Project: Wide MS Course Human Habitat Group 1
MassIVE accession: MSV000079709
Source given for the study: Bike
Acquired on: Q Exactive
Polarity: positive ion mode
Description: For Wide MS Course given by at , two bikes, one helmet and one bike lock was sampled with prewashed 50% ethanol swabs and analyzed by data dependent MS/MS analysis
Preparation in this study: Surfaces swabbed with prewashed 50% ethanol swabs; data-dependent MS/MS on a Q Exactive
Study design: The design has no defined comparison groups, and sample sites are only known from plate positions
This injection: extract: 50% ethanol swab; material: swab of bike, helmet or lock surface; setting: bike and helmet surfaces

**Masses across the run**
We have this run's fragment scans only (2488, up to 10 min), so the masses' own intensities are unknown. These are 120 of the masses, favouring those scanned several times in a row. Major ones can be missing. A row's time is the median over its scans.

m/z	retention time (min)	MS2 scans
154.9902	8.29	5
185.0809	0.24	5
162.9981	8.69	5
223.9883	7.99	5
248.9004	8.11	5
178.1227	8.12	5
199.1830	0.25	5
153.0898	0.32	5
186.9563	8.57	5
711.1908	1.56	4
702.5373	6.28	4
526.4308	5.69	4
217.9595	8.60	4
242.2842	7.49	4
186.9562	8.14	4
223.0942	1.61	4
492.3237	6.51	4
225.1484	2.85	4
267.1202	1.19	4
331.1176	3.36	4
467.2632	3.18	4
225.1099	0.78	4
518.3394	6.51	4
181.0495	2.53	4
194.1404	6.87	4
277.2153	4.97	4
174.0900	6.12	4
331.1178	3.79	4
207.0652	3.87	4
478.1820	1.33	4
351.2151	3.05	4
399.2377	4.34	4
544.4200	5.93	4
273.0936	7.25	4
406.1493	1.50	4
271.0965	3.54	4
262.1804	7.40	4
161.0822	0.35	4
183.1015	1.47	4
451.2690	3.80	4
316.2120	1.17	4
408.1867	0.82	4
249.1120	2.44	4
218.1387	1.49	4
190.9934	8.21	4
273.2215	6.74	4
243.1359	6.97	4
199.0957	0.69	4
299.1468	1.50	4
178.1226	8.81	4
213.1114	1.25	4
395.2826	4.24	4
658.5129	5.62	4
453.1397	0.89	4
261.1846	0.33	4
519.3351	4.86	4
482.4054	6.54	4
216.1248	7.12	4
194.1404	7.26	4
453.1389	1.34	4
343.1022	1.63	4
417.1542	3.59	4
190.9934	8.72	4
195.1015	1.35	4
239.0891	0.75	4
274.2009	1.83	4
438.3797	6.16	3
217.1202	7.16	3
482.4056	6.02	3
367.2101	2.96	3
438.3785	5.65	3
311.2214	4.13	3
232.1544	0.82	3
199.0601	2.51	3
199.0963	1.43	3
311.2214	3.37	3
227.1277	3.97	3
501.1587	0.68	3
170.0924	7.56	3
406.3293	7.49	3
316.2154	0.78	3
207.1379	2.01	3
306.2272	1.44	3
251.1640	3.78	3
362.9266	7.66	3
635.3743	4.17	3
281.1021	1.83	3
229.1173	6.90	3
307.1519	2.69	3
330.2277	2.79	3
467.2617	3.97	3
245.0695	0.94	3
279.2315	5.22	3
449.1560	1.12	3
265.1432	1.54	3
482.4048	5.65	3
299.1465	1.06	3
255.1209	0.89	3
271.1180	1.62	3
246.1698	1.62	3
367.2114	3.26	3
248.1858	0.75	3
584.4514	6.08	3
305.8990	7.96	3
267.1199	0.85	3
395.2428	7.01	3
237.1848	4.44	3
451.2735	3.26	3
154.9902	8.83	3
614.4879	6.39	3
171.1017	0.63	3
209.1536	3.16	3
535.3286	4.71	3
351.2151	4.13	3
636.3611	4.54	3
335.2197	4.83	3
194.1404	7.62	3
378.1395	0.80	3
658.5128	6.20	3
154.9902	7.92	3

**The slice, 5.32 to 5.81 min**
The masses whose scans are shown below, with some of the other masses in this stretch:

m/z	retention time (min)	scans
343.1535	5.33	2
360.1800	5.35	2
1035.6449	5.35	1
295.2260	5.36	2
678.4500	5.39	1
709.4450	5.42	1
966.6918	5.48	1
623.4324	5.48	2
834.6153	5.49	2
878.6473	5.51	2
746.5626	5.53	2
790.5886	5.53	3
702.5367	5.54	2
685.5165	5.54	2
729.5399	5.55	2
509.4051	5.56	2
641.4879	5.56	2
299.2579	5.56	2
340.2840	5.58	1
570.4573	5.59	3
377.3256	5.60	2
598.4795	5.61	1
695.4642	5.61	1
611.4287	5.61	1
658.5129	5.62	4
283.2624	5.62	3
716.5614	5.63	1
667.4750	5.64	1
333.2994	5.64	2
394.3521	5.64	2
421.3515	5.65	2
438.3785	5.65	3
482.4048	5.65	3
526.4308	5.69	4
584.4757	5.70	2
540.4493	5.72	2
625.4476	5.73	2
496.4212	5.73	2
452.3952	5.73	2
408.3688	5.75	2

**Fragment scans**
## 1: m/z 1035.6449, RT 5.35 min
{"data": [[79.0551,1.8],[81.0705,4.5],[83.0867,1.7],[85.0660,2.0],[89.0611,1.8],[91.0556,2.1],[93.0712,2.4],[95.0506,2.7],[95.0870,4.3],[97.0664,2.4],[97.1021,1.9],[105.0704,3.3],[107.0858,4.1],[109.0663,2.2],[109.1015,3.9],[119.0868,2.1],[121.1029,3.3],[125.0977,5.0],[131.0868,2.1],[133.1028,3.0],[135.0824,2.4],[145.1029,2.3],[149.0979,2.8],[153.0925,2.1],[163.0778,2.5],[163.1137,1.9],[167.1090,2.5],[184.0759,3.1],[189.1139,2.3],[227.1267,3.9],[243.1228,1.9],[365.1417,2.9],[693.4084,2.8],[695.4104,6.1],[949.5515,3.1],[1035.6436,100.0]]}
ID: Fragments with one fitting formula: 109.1015 C8H13+, 107.0858 C8H11+, 105.0704 C8H9+, 81.0705 C6H9+.

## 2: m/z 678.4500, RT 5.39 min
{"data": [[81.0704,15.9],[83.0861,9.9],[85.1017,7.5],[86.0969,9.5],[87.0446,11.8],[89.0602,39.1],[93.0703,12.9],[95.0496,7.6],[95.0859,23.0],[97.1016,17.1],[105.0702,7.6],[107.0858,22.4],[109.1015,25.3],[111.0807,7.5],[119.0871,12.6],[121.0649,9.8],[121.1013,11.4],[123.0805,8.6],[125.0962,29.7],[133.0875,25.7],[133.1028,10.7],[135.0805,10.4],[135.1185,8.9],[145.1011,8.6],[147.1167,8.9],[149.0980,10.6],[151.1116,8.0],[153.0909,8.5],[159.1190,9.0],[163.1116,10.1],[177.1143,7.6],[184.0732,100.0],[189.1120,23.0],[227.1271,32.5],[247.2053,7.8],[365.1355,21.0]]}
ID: [M+H]+ of PC O-30:7, C38H64NO7P (rule-based lipid annotation).
Peak formulas, by exact mass: m/z 81.0704 C6H9+ | m/z 83.0861 C6H11+ | m/z 85.1017 C6H13+ | m/z 86.0969 C5H12N+ | m/z 87.0446 C4H7O2+ | m/z 93.0703 C7H9+ | m/z 95.0496 C6H7O+ | m/z 95.0859 C7H11+ | m/z 97.1016 C7H13+ | m/z 105.0702 C8H9+ | m/z 107.0858 C8H11+ | m/z 109.1015 C8H13+ | m/z 111.0807 C7H11O+ | m/z 121.0649 C8H9O+ | m/z 145.1011 C11H13+ | m/z 147.1167 C11H15+ | m/z 151.1116 C10H15O+ | m/z 163.1116 C11H15O+ | m/z 184.0732 C5H15NO4P+ | m/z 189.1120 C9H17O4+ | m/z 227.1271 C12H19O4+ | m/z 247.2053 C17H27O+

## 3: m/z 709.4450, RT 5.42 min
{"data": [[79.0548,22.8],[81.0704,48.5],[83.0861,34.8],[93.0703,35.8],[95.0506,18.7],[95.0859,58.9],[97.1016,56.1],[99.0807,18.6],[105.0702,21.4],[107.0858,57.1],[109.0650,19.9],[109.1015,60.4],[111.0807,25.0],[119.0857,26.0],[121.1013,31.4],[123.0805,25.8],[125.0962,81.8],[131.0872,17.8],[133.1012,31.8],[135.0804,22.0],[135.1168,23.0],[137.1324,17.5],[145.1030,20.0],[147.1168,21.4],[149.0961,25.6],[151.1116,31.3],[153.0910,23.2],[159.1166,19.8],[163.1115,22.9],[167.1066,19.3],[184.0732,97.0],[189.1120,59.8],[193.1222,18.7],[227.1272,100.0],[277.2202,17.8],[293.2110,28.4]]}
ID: Fragments with one fitting formula: 159.1166 C12H15+, 151.1116 C10H15O+, 147.1168 C11H15+, 137.1324 C10H17+, 135.1168 C10H15+, 119.0857 C9H11+, 111.0807 C7H11O+, 109.1015 C8H13+, 109.0650 C7H9O+, 107.0858 C8H11+, 105.0702 C8H9+, 99.0807 C6H11O+, 97.1016 C7H13+, 95.0859 C7H11+, 93.0703 C7H9+, 83.0861 C6H11+, 81.0704 C6H9+, 79.0548 C6H7+. Formula candidates: C46H61O6+ 0.35.

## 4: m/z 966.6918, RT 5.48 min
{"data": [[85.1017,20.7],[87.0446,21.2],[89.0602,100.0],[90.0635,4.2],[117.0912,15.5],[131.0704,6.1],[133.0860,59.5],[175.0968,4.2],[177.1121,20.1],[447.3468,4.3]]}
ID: Tentatively CCCCCCCCCCCCCOCCOCCOCCOCCOCCOCCOCCOCCOCCOCCOCCOCCOCCOCCOCCOCCOCCO or a related isomer (C47H96O18, [M+NH4]+). (p = 0.51).
Chance of each structure for C47H96O18 [M+NH4]+: CCCCCCCCCCCCCOCCOCCOCCOCCOCCOCCOCCOCCOCCOCCOCCOCCOCCOCCOCCOCCOCCO: 0.30 | CC(C)CCCCCCCCCCOCCOCCOCCOCCOCCOCCOCCOCCOCCOCCOCCOCCOCCOCCOCCOCCOCCO: 0.11 | other: 0.59
Peak formulas, by exact mass: m/z 85.1017 C6H13+ | m/z 87.0446 C4H7O2+ | m/z 89.0602 C4H9O2+ | m/z 117.0912 C6H13O2+ | m/z 131.0704 C6H11O3+ | m/z 175.0968 C8H15O4+ | m/z 177.1121 C8H17O4+ | m/z 447.3468 C28H47O4+

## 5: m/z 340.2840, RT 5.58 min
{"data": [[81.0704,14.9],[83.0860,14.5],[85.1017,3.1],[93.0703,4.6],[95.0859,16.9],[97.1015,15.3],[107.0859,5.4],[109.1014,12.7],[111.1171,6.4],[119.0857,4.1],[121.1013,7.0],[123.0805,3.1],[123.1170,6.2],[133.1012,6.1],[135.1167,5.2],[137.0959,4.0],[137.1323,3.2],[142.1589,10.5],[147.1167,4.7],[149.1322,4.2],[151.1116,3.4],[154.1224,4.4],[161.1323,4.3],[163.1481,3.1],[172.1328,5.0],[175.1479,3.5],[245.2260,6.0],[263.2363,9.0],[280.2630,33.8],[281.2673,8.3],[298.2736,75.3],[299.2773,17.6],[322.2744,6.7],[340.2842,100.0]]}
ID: Ion C20H38NO3+, likely [M+H]+ of C20H37NO3; structure open. (p = 0.78). Class: Fatty Acyls.
Peak formulas, by exact mass: m/z 81.0704 C6H9+ | m/z 83.0860 C6H11+ | m/z 85.1017 C6H13+ | m/z 93.0703 C7H9+ | m/z 95.0859 C7H11+ | m/z 97.1015 C7H13+ | m/z 107.0859 C8H11+ | m/z 109.1014 C8H13+ | m/z 111.1171 C8H15+ | m/z 119.0857 C9H11+ | m/z 123.1170 C9H15+ | m/z 135.1167 C10H15+ | m/z 137.0959 C9H13O+ | m/z 137.1323 C10H17+ | m/z 142.1589 C9H20N+ | m/z 147.1167 C11H15+ | m/z 149.1322 C11H17+ | m/z 151.1116 C10H15O+ | m/z 154.1224 C9H16NO+ | m/z 161.1323 C12H17+ | m/z 163.1481 C12H19+ | m/z 172.1328 C9H18NO2+ | m/z 175.1479 C13H19+ | m/z 245.2260 C18H29+ | m/z 263.2363 C18H31O+ | m/z 280.2630 C18H34NO+ | m/z 298.2736 C18H36NO2+ | m/z 322.2744 C20H36NO2+ | m/z 340.2842 precursor

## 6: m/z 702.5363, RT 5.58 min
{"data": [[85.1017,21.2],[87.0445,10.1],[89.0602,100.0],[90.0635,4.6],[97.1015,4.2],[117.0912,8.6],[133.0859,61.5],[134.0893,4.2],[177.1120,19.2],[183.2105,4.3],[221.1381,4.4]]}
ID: Ion C35H76NO12+, likely [M+NH4]+ of C35H72O12; structure open. (p = 0.80). Class: Organooxygen compounds.
Chance of each structure for C35H72O12 [M+NH4]+: CCCCCCCCCCCCCOCCOCCOCCOCCOCCOCCOCCOCCOCCOCCOCCO: 0.47 | CC(C)CCCCCCCCCCOCCOCCOCCOCCOCCOCCOCCOCCOCCOCCOCCO: 0.04 | other: 0.49
Peak formulas, by exact mass: m/z 85.1017 C6H13+ | m/z 87.0445 C4H7O2+ | m/z 89.0602 C4H9O2+ | m/z 97.1015 C7H13+ | m/z 117.0912 C6H13O2+ | m/z 177.1120 C8H17O4+ | m/z 183.2105 C13H27+ | m/z 221.1381 C10H21O5+

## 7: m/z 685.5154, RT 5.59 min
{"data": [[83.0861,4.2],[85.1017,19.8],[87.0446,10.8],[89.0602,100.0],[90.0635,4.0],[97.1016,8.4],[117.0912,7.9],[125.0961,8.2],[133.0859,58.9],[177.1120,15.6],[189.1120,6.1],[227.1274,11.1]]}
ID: Fragments with one fitting formula: 117.0912 C6H13O2+, 97.1016 C7H13+, 89.0602 C4H9O2+, 87.0446 C4H7O2+, 85.1017 C6H13+. Commonly read as 89.0602 (polyethylene glycol unit), though other structures fit.

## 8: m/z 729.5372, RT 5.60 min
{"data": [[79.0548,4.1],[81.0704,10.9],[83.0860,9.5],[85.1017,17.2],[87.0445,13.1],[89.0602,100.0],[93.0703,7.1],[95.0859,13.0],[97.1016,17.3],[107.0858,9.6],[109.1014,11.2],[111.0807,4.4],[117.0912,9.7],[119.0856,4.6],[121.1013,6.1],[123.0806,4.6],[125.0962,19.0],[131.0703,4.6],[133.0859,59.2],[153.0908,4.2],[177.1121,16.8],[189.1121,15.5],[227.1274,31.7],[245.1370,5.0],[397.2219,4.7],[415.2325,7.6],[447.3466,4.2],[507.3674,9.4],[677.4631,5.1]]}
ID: Tentative composition C37H77O13+. A better scan would help confirm this. (p = 0.59).
Chance of each structure for C37H76O13 [M+H]+: CCCCCCCCCCCCCOCCOCCOCCOCCOCCOCCOCCOCCOCCOCCOCCOCCO: 0.21 | other: 0.79
Peak formulas, by exact mass: m/z 79.0548 C6H7+ | m/z 81.0704 C6H9+ | m/z 83.0860 C6H11+ | m/z 85.1017 C6H13+ | m/z 87.0445 C4H7O2+ | m/z 89.0602 C4H9O2+ | m/z 93.0703 C7H9+ | m/z 95.0859 C7H11+ | m/z 97.1016 C7H13+ | m/z 107.0858 C8H11+ | m/z 109.1014 C8H13+ | m/z 111.0807 C7H11O+ | m/z 117.0912 C6H13O2+ | m/z 119.0856 C9H11+ | m/z 131.0703 C6H11O3+ | m/z 177.1121 C8H17O4+ | m/z 189.1121 C9H17O4+ | m/z 227.1274 C12H19O4+ | m/z 397.2219 C21H33O7+

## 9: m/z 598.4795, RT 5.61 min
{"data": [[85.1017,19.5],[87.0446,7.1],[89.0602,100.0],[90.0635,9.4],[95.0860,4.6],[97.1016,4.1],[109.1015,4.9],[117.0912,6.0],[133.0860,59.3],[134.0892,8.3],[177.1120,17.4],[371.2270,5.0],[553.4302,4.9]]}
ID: Fragments with one fitting formula: 117.0912 C6H13O2+, 89.0602 C4H9O2+, 87.0446 C4H7O2+, 85.1017 C6H13+. Commonly read as 89.0602 (polyethylene glycol unit), though other structures fit.

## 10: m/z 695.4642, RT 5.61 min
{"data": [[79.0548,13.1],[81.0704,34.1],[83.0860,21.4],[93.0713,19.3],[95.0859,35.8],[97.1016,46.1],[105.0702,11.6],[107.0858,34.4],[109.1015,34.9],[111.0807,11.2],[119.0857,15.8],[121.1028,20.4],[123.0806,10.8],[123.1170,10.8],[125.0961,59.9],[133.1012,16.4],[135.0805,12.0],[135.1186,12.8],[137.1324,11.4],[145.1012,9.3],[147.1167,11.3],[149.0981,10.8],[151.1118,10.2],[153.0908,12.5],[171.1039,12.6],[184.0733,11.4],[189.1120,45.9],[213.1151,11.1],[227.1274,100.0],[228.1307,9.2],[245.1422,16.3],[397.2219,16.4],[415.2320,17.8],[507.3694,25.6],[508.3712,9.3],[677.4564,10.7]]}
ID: Mass differences fit H2O to 677.4564. Fragments with one fitting formula: 151.1118 C10H15O+, 147.1167 C11H15+, 145.1012 C11H13+, 137.1324 C10H17+, 123.1170 C9H15+, 119.0857 C9H11+, 111.0807 C7H11O+, 109.1015 C8H13+, 107.0858 C8H11+, 105.0702 C8H9+, 97.1016 C7H13+, 95.0859 C7H11+, 83.0860 C6H11+, 81.0704 C6H9+, 79.0548 C6H7+.

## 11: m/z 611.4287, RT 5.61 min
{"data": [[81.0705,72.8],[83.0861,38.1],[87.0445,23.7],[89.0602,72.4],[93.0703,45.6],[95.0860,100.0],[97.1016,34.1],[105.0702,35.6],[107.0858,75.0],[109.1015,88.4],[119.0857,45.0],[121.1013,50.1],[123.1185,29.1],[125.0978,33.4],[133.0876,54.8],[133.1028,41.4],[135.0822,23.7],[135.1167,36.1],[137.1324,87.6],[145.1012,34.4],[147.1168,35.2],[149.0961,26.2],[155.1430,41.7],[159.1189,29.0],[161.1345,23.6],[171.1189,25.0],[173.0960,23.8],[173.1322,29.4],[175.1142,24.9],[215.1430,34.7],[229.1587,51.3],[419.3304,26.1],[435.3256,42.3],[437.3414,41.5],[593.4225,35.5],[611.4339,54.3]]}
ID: Tentative composition C38H59O6+. A better scan would help confirm this. (p = 0.71).
Peak formulas, by exact mass: m/z 81.0705 C6H9+ | m/z 83.0861 C6H11+ | m/z 87.0445 C4H7O2+ | m/z 93.0703 C7H9+ | m/z 95.0860 C7H11+ | m/z 97.1016 C7H13+ | m/z 105.0702 C8H9+ | m/z 107.0858 C8H11+ | m/z 109.1015 C8H13+ | m/z 119.0857 C9H11+ | m/z 135.1167 C10H15+ | m/z 137.1324 C10H17+ | m/z 145.1012 C11H13+ | m/z 147.1168 C11H15+ | m/z 155.1430 C10H19O+ | m/z 173.0960 C12H13O+ | m/z 173.1322 C13H17+ | m/z 215.1430 C15H19O+ | m/z 229.1587 C16H21O+ | m/z 419.3304 C30H43O+ | m/z 435.3256 C30H43O2+ | m/z 437.3414 C30H45O2+ | m/z 593.4225 C38H57O5+ | m/z 611.4339 precursor

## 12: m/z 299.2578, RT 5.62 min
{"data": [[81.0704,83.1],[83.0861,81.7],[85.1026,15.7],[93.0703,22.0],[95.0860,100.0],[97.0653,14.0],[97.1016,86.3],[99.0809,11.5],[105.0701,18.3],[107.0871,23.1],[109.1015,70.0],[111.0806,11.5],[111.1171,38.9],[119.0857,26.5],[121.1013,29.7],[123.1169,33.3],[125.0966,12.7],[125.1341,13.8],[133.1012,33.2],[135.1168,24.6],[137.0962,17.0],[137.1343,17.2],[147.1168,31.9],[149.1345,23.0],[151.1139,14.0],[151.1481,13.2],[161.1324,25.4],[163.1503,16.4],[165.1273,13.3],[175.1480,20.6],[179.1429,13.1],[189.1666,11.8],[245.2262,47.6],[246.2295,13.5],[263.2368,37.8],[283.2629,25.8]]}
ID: Ion C18H35O3+, likely [M+H]+ of C18H34O3; structure open. (p = 0.80).
Chance of each structure for C18H34O3 [M+H]+: FA 18:1+1O, CCCCCCCCC1OC1CCCCCCCC(=O)O: 0.31 | 10-Oxooctadecanoic acid, CCCCCCCCC(=O)CCCCCCCCC(=O)O: 0.05 | 12-Oxooctadecanoic acid, CCCCCCC(=O)CCCCCCCCCCC(=O)O: 0.04 | other: 0.60
Peak formulas, by exact mass: m/z 81.0704 C6H9+ | m/z 83.0861 C6H11+ | m/z 93.0703 C7H9+ | m/z 95.0860 C7H11+ | m/z 97.0653 C6H9O+ | m/z 97.1016 C7H13+ | m/z 99.0809 C6H11O+ | m/z 105.0701 C8H9+ | m/z 109.1015 C8H13+ | m/z 111.0806 C7H11O+ | m/z 111.1171 C8H15+ | m/z 119.0857 C9H11+ | m/z 123.1169 C9H15+ | m/z 135.1168 C10H15+ | m/z 137.0962 C9H13O+ | m/z 147.1168 C11H15+ | m/z 151.1481 C11H19+ | m/z 161.1324 C12H17+ | m/z 245.2262 C18H29+ | m/z 263.2368 C18H31O+

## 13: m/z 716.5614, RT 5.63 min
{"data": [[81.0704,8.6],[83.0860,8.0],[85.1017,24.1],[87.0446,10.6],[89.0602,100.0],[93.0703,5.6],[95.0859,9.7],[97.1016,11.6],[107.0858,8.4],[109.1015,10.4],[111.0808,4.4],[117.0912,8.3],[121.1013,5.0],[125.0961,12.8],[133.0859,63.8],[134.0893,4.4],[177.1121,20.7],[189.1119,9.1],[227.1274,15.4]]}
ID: Fragments with one fitting formula: 117.0912 C6H13O2+, 109.1015 C8H13+, 107.0858 C8H11+, 97.1016 C7H13+, 95.0859 C7H11+, 93.0703 C7H9+, 89.0602 C4H9O2+, 87.0446 C4H7O2+, 85.1017 C6H13+, 83.0860 C6H11+, 81.0704 C6H9+. Commonly read as 89.0602 (polyethylene glycol unit), though other structures fit.

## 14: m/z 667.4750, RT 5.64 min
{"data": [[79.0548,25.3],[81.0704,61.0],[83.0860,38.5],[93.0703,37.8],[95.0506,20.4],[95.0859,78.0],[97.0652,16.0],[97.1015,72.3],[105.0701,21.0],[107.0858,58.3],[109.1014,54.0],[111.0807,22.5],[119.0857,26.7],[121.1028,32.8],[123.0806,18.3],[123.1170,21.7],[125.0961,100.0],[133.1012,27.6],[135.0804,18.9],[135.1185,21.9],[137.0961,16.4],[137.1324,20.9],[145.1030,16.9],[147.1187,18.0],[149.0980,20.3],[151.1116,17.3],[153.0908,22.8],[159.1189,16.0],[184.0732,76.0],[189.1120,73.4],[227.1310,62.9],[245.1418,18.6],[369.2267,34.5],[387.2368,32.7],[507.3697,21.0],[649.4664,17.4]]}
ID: Mass differences fit H2O to 649.4664. Fragments with one fitting formula: 151.1116 C10H15O+, 137.1324 C10H17+, 137.0961 C9H13O+, 123.1170 C9H15+, 119.0857 C9H11+, 111.0807 C7H11O+, 109.1014 C8H13+, 107.0858 C8H11+, 105.0701 C8H9+, 97.1015 C7H13+, 97.0652 C6H9O+, 95.0859 C7H11+, 93.0703 C7H9+, 83.0860 C6H11+, 81.0704 C6H9+, 79.0548 C6H7+.

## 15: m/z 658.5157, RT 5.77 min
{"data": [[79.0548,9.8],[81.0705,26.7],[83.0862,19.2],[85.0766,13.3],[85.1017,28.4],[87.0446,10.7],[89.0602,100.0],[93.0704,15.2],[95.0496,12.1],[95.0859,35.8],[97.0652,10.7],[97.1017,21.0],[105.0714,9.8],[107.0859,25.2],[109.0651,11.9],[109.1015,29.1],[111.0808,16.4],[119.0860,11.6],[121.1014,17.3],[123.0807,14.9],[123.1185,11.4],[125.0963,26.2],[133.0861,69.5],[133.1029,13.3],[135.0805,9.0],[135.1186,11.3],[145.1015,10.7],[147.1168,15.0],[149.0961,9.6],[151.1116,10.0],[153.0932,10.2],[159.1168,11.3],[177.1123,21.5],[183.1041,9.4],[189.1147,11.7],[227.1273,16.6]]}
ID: Fragments with one fitting formula: 159.1168 C12H15+, 151.1116 C10H15O+, 147.1168 C11H15+, 145.1015 C11H13+, 119.0860 C9H11+, 111.0808 C7H11O+, 109.1015 C8H13+, 109.0651 C7H9O+, 107.0859 C8H11+, 97.1017 C7H13+, 97.0652 C6H9O+, 95.0859 C7H11+, 95.0496 C6H7O+, 93.0704 C7H9+, 89.0602 C4H9O2+, 87.0446 C4H7O2+, 85.1017 C6H13+, 85.0766 C4H9N2+, 83.0862 C6H11+, 81.0705 C6H9+, 79.0548 C6H7+. Commonly read as 89.0602 (polyethylene glycol unit), though other structures fit.

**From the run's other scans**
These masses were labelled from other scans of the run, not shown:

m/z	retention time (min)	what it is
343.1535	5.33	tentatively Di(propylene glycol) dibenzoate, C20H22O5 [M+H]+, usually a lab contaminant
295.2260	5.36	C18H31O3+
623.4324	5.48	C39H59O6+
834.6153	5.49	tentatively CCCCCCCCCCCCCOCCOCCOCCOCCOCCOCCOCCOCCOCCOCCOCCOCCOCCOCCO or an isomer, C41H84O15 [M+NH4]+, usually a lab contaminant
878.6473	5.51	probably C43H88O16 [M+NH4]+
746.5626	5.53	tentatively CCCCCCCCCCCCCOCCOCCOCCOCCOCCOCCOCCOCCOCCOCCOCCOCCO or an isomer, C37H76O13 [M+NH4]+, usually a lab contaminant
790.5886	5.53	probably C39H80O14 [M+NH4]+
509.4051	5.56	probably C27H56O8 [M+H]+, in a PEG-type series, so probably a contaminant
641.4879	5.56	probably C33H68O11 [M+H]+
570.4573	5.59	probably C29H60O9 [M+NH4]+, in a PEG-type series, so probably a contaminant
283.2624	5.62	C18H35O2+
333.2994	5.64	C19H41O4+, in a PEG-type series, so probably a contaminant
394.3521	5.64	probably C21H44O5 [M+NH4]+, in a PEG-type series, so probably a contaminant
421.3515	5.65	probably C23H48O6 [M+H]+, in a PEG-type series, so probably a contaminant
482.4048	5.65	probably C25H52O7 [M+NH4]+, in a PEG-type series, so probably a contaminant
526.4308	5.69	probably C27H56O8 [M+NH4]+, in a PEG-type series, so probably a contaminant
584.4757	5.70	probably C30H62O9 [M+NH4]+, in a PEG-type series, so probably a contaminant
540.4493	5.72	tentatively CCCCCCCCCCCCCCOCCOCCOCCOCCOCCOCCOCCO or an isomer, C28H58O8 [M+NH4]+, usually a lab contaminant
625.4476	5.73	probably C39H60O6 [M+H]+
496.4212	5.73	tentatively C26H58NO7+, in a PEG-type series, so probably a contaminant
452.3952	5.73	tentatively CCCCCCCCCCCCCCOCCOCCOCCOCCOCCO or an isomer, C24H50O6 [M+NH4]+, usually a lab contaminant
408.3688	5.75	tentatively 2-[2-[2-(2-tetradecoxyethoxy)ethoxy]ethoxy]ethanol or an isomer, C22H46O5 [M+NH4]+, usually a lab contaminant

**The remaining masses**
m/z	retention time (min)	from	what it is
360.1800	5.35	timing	probably [M+NH4]+ of the molecule that gives 343.1535 (tentatively Di(propylene glycol) dibenzoate), usually a lab contaminant
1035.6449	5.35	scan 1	unassigned
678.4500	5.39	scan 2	PC O-30:7, C38H64NO7P [M+H]+
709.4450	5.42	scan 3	unassigned
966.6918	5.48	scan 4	tentatively CCCCCCCCCCCCCOCCOCCOCCOCCOCCOCCOCCOCCOCCOCCOCCOCCOCCOCCOCCOCCOCCO or an isomer, C47H96O18 [M+NH4]+, usually a lab contaminant
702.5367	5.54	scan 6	probably C35H72O12 [M+NH4]+
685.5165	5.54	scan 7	unassigned
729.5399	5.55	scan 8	tentatively C37H77O13+
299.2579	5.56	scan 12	probably C18H34O3 [M+H]+
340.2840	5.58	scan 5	probably C20H37NO3 [M+H]+
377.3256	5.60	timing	probably [M+H]+ of the molecule that gives 394.3521 (C21H44O5), in a PEG-type series, so probably a contaminant
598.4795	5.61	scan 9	unassigned
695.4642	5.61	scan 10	unassigned
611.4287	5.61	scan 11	tentatively C38H59O6+
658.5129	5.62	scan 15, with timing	probably [M+NH4]+ of the molecule that gives 641.4879 (C33H68O11)
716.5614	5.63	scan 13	unassigned
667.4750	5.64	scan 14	unassigned
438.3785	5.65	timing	probably [M+NH4]+ of the molecule that gives 421.3515 (C23H48O6), in a PEG-type series, so probably a contaminant

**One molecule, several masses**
- At 5.33 min, 2 masses probably come from one molecule, tentatively Di(propylene glycol) dibenzoate (C20H22O5), usually a lab contaminant: 343.1535 [M+H]+ and 360.1800 [M+NH4]+.
- At 5.56 min, 2 masses probably come from one molecule, C33H68O11: 641.4879 [M+H]+ and 658.5129 [M+NH4]+.
- At 5.64 min, 2 masses probably come from one molecule, C21H44O5, in a PEG-type series, so probably a contaminant: 394.3521 [M+NH4]+ and 377.3256 [M+H]+.
- At 5.65 min, 2 masses probably come from one molecule, C23H48O6, in a PEG-type series, so probably a contaminant: 421.3515 [M+H]+ and 438.3785 [M+NH4]+.